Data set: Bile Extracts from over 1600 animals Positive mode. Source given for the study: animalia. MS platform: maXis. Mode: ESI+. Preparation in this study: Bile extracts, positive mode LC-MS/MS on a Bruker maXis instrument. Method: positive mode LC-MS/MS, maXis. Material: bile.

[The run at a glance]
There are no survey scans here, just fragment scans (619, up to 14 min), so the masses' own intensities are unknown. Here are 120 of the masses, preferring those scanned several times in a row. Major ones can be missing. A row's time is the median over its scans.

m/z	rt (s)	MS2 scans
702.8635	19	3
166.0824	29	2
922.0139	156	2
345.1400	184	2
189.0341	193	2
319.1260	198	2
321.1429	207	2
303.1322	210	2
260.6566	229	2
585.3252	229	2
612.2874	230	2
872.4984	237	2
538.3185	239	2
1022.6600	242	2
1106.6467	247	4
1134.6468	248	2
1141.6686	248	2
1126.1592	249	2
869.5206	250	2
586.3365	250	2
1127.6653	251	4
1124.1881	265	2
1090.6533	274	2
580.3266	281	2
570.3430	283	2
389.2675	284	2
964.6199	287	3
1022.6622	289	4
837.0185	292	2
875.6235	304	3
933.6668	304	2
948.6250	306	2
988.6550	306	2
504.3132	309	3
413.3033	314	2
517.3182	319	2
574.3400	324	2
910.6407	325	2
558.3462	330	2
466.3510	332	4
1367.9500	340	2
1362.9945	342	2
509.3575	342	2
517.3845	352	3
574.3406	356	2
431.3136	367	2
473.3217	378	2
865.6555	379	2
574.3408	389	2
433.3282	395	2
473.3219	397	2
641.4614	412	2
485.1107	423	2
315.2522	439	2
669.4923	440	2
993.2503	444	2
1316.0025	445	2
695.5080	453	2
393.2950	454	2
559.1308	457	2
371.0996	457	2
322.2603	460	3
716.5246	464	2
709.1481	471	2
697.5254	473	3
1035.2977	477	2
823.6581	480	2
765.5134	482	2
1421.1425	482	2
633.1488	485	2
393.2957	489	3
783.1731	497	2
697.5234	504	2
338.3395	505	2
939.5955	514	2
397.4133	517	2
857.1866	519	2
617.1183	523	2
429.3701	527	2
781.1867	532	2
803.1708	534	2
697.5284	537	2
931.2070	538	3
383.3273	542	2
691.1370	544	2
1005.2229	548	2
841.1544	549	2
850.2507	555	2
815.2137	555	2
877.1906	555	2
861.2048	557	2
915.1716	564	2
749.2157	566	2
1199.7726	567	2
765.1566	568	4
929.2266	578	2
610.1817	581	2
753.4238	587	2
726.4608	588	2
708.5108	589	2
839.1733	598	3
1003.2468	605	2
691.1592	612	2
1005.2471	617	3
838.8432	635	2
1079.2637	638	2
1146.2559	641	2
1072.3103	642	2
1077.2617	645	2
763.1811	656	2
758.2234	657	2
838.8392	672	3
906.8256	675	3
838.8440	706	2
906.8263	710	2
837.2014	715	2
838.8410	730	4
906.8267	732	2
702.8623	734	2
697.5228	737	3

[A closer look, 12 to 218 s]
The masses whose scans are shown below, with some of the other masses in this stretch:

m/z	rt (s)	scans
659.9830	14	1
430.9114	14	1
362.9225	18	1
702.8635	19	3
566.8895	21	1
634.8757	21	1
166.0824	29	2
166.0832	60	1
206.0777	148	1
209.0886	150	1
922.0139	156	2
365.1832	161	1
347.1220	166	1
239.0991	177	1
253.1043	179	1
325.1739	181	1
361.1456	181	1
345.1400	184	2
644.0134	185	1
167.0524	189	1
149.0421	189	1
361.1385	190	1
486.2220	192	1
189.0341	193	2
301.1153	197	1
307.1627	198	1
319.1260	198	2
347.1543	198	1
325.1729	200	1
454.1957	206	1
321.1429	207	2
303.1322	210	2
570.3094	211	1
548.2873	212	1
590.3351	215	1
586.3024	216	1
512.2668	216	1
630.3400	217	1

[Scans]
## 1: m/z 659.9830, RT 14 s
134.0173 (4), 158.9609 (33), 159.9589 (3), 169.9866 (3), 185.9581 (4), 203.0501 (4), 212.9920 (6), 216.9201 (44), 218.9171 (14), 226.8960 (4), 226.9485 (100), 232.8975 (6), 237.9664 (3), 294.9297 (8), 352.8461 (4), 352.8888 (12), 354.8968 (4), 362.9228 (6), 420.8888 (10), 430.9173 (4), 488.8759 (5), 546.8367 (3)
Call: Likely inorganic or metal-containing ion. A better scan would help confirm this.

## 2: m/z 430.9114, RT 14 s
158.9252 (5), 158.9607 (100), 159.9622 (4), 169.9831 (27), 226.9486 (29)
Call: Likely salt cluster ion.

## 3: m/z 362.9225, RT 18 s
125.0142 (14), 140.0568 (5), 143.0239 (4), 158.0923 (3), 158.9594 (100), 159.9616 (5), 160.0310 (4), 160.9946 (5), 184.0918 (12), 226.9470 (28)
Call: Likely inorganic or metal-containing ion. A better scan would help confirm this.

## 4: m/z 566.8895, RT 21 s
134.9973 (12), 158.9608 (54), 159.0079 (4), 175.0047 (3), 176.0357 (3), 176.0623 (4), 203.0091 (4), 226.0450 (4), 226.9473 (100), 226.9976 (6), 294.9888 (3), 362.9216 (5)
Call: Likely salt cluster ion.

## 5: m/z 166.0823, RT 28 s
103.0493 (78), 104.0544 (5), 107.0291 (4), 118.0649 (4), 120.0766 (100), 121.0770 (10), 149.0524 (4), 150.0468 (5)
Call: Neutral losses: CH2O2 to 120.0766. Tentative formulas, best first: C4H12N3O4+, score 0.37.

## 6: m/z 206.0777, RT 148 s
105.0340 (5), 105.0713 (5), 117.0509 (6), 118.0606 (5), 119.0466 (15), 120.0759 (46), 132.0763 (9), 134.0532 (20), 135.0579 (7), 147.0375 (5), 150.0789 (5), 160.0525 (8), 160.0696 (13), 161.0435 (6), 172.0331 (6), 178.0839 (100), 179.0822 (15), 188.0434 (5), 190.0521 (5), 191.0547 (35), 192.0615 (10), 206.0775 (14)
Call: Tentative composition C9H13NNaO3+. This ion alone may not settle the call.
Assigned peaks:
  206.0775: C9H13NNaO3+ precursor
  192.0615: C8H11NNaO3+ loss of CH2
  178.0839: C8H13NNaO2+ loss of CO
  119.0466: C6H8NaO+ loss of C3H5NO2
  105.0340: C7H5O+

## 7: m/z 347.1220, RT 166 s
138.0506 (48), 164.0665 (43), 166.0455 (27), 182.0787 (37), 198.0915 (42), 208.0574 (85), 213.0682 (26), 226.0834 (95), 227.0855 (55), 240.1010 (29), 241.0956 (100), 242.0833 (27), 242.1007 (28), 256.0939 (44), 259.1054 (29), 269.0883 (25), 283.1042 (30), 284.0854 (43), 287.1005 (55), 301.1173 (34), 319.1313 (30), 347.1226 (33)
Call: Tentative composition C17H19N2O6+. A better scan would help confirm this.
Assigned peaks:
  347.1226: C17H19N2O6+ precursor
  319.1313: C16H19N2O5+ loss of CO
  301.1173: C16H17N2O4+ loss of CH2O2
  287.1005: C15H15N2O4+ loss of C2H4O2
  259.1054: C14H15N2O3+ loss of C3H4O3
  241.0956: C14H13N2O2+ loss of C3H6O4
  240.1010: C15H14NO2+ loss of C2H5NO4
  198.0915: C13H12NO+ loss of C4H7NO5

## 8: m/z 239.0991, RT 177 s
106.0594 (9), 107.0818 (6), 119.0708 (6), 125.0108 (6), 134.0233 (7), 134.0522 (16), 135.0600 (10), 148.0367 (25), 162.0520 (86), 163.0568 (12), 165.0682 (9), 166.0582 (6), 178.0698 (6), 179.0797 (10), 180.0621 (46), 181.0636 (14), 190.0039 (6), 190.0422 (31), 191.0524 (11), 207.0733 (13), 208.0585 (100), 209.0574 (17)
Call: Neutral losses: CH5N to 208.0585, CH4O to 207.0733, C3H9NO2 to 148.0367.

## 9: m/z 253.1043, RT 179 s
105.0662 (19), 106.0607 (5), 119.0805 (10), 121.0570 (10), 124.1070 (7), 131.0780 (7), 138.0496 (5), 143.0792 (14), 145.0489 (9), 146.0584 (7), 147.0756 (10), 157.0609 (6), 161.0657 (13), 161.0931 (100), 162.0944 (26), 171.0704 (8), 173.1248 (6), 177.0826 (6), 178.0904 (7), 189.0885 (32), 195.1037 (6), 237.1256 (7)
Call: Neutral losses: CH2O2 + H2O to 189.0885. Low-mass fragments fit 119.0805 C4H11N2O2+. Tentative formulas, best first: C9H13N6O3+, score 0.31.

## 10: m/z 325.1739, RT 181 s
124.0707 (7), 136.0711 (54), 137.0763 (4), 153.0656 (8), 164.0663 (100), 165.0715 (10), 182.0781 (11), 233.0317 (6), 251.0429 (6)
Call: Tentative composition C16H25N2O5+. The call may need more than this one scan.
Assigned peaks:
  153.0656: C7H9N2O2+ loss of C9H16O3

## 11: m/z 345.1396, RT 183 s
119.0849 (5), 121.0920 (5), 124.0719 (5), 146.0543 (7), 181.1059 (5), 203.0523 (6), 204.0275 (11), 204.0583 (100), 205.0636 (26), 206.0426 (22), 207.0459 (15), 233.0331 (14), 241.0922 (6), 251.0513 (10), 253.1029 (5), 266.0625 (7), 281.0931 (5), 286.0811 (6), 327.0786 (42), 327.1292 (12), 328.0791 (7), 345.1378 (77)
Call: Tentative composition C16H22N2NaO5+. This ion alone may not settle the call.
Assigned peaks:
  345.1378: C16H22N2NaO5+ precursor
  327.1292: C16H20N2NaO4+ loss of H2O
  253.1029: C11H18NaO5+ loss of C5H4N2
  181.1059: C7H17O5+ loss of C9H5N2Na
  124.0719: C5H11NNaO+
  119.0849: C9H11+

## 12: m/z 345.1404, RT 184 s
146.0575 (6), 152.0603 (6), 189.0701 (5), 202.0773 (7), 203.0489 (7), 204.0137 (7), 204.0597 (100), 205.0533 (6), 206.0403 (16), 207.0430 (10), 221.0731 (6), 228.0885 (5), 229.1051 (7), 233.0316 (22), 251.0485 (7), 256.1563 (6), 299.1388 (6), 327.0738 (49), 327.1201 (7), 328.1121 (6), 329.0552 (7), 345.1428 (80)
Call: Tentative composition C16H22N2NaO5+. This ion alone may not settle the call. Some main peaks are unassigned, so the spectrum may be mixed.

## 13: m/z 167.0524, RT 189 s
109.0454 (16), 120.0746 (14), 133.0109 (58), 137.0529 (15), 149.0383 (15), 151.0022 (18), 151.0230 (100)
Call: Tentative composition C4H8N4NaO2+. This ion alone may not settle the call.

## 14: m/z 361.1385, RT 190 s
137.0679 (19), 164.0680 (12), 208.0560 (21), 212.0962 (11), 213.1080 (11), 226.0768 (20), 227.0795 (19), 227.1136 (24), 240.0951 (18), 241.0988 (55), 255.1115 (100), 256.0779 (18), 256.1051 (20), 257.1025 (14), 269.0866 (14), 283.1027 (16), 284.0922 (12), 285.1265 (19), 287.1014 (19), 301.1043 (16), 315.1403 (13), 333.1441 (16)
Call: C18H21N2O6+; most likely C18H20N2O6 as [M+H]+. No structure assigned. A better scan would help confirm this.
Assigned peaks:
  333.1441: C17H21N2O5+ loss of CO
  301.1043: C17H17O5+ loss of CH4N2O
  287.1014: C15H15N2O4+ loss of C3H6O2
  284.0922: C16H14NO4+ loss of C2H7NO2
  257.1025: C12H17O6+ loss of C6H4N2
  255.1115: C15H15N2O2+ loss of C3H6O4
  241.0988: C14H13N2O2+ loss of C4H8O4
  227.0795: C13H11N2O2+ loss of C5H10O4

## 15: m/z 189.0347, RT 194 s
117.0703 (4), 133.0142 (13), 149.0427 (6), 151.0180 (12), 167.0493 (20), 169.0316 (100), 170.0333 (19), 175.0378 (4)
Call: Tentative composition C5H10NaO6+. This ion alone may not settle the call. Some main peaks are unassigned, so the spectrum may be mixed.

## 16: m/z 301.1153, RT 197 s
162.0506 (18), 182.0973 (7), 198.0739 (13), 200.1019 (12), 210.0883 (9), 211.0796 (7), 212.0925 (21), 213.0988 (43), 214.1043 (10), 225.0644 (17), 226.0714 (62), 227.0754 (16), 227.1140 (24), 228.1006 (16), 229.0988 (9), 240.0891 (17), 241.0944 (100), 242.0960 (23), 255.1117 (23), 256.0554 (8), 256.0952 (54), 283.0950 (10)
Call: C16H17N2O4+; most likely C16H16N2O4 as [M+H]+. No structure assigned.
Assigned peaks:
  256.0952: C15H14NO3+ loss of CH3NO
  255.1117: C15H15N2O2+ loss of CH2O2
  241.0944: C14H13N2O2+ loss of C2H4O2
  229.0988: C13H13N2O2+ loss of C3H4O2
  228.1006: C14H14NO2+ loss of C2H3NO2
  225.0644: C13H9N2O2+ loss of C3H8O2
  212.0925: C10H14NO4+ loss of C6H3N
  198.0739: C9H12NO4+ loss of C7H5N
  182.0973: C13H12N+ loss of C3H5NO4
Chance of each structure for C16H16N2O4 [M+H]+:
  0.14 C=CC1=C(C)C(=CC2=NC(=O)C(CCC(=O)O)=C2C)NC1=O
  0.04 CCc1cc(=O)n(C)c2c1C(=O)C1=C(NC(O)C=C1C)C2=O
  0.82 none of these

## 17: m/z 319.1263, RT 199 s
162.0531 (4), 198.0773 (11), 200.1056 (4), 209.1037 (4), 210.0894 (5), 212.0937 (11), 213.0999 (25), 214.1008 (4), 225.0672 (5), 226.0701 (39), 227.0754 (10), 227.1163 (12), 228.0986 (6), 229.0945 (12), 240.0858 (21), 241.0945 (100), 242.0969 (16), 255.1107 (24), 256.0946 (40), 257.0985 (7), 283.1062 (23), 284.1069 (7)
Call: C16H19N2O5+; most likely C16H18N2O5 as [M+H]+. No structure assigned.
Assigned peaks:
  283.1062: C16H15N2O3+ loss of 2 H2O
  256.0946: C15H14NO3+ loss of CH5NO2
  255.1107: C15H15N2O2+ loss of CH2O2 + H2O
  240.0858: C11H14NO5+ loss of C5H5N
  227.1163: C14H15N2O+ loss of C2H4O4
  226.0701: C10H12NO5+ loss of C6H7N
  225.0672: C13H9N2O2+
  210.0894: C14H12NO+ loss of C2H7NO4
  198.0773: C9H12NO4+ loss of C7H7NO
Chance of each structure for C16H18N2O5 [M+H]+:
  0.10 C=CC1=C(C)C(O)(C=C2NC(=O)C(CCC(=O)O)=C2C)NC1=O
  0.08 C=CC1=C(C)C(=O)NC1(O)C=C1NC(=O)C(CCC(=O)O)=C1C
  0.05 C=CC1=C(C)C(=O)NC1=CC1(O)NC(=O)C(CCC(=O)O)=C1C
  0.77 none of these

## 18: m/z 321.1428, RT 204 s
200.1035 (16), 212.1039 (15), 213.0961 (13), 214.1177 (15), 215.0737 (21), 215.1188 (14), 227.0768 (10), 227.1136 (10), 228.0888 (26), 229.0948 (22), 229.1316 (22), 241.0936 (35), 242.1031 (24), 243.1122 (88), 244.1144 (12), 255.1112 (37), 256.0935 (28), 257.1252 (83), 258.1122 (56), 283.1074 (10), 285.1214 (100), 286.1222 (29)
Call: Tentative composition C16H21N2O5+. This ion alone may not settle the call.
Assigned peaks:
  285.1214: C16H17N2O3+ loss of 2 H2O
  258.1122: C15H16NO3+ loss of CH5NO2
  255.1112: C15H15N2O2+
  243.1122: C14H15N2O2+ loss of C2H6O3
  242.1031: C11H16NO5+ loss of C5H5N
  229.1316: C14H17N2O+ loss of C2H4O4
  215.1188: C13H15N2O+ loss of C3H6O4

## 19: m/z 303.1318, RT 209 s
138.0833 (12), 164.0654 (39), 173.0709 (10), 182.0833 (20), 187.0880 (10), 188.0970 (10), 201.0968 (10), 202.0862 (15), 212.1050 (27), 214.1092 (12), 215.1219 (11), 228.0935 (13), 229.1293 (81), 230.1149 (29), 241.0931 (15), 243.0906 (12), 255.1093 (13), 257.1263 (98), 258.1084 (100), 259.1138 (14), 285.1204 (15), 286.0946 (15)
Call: The ion is C16H19N2O4+. A better scan would help confirm this.

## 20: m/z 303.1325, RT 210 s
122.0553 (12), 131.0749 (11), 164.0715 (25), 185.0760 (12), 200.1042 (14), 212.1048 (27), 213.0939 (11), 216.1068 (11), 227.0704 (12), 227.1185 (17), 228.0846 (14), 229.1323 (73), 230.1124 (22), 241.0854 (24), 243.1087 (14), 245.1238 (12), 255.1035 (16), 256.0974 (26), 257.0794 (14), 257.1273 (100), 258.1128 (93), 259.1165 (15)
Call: Tentative composition C16H19N2O4+.
Assigned peaks:
  258.1128: C15H16NO3+ loss of CH3NO
  257.1273: C15H17N2O2+ loss of CH2O2
  257.0794: C15H13O4+ loss of CH6N2
  256.0974: C15H14NO3+ loss of CH5NO
  241.0854: C15H13O3+ loss of CH6N2O
  229.1323: C14H17N2O+ loss of C2H2O3
  227.1185: C14H15N2O+ loss of C2H4O3
  227.0704: C14H11O3+ loss of C2H8N2O
  164.0715: C9H10NO2+ loss of C7H9NO2

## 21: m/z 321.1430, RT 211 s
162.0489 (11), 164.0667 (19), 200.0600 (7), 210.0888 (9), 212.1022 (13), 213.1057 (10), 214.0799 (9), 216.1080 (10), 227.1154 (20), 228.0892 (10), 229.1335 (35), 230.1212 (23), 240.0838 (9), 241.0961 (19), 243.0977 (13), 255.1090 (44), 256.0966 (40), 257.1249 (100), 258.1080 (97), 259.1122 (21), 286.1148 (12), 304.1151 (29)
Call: C16H21N2O5+; most likely C16H20N2O5 as [M+H]+. No structure assigned.
Assigned peaks:
  304.1151: C16H18NO5+ loss of NH3
  256.0966: C15H14NO3+
  243.0977: C10H15N2O5+ loss of C6H6
  241.0961: C14H13N2O2+
  229.1335: C14H17N2O+ loss of C2H4O4

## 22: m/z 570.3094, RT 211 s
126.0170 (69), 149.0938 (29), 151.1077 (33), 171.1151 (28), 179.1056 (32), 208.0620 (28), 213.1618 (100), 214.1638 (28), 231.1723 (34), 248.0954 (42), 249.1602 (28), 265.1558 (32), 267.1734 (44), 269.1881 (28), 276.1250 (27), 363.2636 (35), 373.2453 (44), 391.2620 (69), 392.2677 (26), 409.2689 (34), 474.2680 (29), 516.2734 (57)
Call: Tentative composition C29H48NO8S+. A better scan would help confirm this.
Assigned peaks:
  474.2680: C27H40NO4S+
  391.2620: C27H35O2+
  269.1881: C19H25O+
  267.1734: C19H23O+
  265.1558: C19H21O+
  248.0954: C10H18NO4S+
  231.1723: C16H23O+
  213.1618: C16H21+
  179.1056: C11H15O2+
  171.1151: C13H15+
  126.0170: C5H4NO3+

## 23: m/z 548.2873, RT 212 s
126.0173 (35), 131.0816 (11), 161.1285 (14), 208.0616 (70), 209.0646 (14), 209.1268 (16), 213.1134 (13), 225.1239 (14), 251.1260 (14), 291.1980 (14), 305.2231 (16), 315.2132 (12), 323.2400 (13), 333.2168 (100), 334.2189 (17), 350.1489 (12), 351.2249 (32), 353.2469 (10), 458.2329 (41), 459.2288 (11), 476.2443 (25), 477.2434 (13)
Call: Tentative composition C26H46NO9S+.
Assigned peaks:
  476.2443: C26H38NO5S+
  458.2329: C26H36NO4S+
  315.2132: C17H31O5+
  305.2231: C23H29+
  291.1980: C15H31O3S+
  251.1260: C14H19O4+
  213.1134: C11H17O4+
  126.0173: C5H4NO3+

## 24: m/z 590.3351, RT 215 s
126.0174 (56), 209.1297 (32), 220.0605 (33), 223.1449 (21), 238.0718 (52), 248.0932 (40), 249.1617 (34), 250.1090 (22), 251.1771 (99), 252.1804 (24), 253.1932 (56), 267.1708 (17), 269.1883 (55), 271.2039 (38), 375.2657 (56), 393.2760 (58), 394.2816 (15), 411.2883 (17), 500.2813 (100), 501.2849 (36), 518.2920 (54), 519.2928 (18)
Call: Tentative composition C29H52NO9S+.
Assigned peaks:
  518.2920: C29H44NO5S+
  393.2760: C27H37O2+
  375.2657: C27H35O+
  271.2039: C19H27O+
  269.1883: C19H25O+
  253.1932: C19H25+
  251.1771: C19H23+
  249.1617: C19H21+
  220.0605: C11H10NO4+
  126.0174: C5H4NO3+

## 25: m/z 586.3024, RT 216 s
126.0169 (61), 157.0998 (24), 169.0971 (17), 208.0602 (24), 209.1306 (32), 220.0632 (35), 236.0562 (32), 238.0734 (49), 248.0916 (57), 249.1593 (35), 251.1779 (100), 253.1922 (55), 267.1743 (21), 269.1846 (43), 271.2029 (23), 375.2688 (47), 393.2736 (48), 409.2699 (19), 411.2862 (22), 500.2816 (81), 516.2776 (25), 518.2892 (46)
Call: Tentative formulas, best first: C33H45KN3O4+, score 0.63. If right, neutral C33H45N3O4, [M+K]+. Assuming C33H45KN3O4+: assigned ions: 500.2816 C32H38NO4+, 411.2862 C27H39O3+, 269.1846 C14H25N2O3+, 267.1743 C19H23O+, 248.0916 C13H14NO4+, 238.0734 C12H13KN3+, 236.0562 C12H11KN3+, 208.0602 C10H10NO4+, 157.0998 C12H13+, 126.0169 C5H4NO3+.

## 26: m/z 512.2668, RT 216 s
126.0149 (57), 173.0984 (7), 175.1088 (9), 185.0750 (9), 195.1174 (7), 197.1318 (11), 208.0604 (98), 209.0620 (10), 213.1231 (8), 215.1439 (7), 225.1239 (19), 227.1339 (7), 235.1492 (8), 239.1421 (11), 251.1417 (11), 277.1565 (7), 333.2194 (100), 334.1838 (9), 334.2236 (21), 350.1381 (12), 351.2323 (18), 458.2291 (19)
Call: C26H42NO7S+; most likely C26H41NO7S as [M+H]+. No structure assigned. Class: Steroids and steroid derivatives.
Assigned peaks:
  333.2194: C24H29O+
  277.1565: C20H21O+
  251.1417: C18H19O+
  239.1421: C17H19O+
  215.1439: C15H19O+
  208.0604: C10H10NO4+
  197.1318: C15H17+
  195.1174: C15H15+
  173.0984: C9H17OS+
Chance of each structure for C26H41NO7S [M+H]+:
  0.12 CC(CCC(=O)NCCS(=O)(=O)O)C1CCC2C3C(O)CC4=CC(=O)CCC4(C)C3CC(O)C12C (in silico)
  0.88 none of these

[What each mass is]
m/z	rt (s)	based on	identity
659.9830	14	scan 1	probably an inorganic or metal-containing ion
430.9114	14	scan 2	probably a salt cluster ion
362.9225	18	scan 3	probably an inorganic or metal-containing ion
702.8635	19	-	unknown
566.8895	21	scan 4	probably a salt cluster ion
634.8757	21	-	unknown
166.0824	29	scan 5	unknown
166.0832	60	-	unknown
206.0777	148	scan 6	tentatively C9H13NNaO3+
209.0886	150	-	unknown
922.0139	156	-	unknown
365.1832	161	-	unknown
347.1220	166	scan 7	tentatively C17H19N2O6+
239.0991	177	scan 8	unknown
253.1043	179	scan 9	unknown
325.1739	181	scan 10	tentatively C16H25N2O5+
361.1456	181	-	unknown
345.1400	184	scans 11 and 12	tentatively C16H22N2NaO5+
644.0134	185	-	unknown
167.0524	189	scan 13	tentatively C4H8N4NaO2+
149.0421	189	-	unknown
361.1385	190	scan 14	probably C18H20N2O6 [M+H]+
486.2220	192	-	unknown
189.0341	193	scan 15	tentatively C5H10NaO6+ (the spectrum may be mixed)
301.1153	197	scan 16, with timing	probably [M+H-H2O]+ of the molecule that gives 319.1260 (C16H18N2O5)
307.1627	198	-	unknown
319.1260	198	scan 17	probably C16H18N2O5 [M+H]+
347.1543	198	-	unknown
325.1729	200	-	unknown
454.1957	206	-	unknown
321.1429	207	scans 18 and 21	probably C16H20N2O5 [M+H]+
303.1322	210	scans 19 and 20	probably C16H19N2O4+
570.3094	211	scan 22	tentatively C29H48NO8S+
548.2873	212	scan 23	tentatively C26H46NO9S+
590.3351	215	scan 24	tentatively C29H52NO9S+
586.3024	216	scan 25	unknown
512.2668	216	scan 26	probably C26H41NO7S [M+H]+
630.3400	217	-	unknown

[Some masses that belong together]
- At 198 s, 2 masses probably come from one molecule, C16H18N2O5: 319.1260 [M+H]+ and 301.1153 [M+H-H2O]+.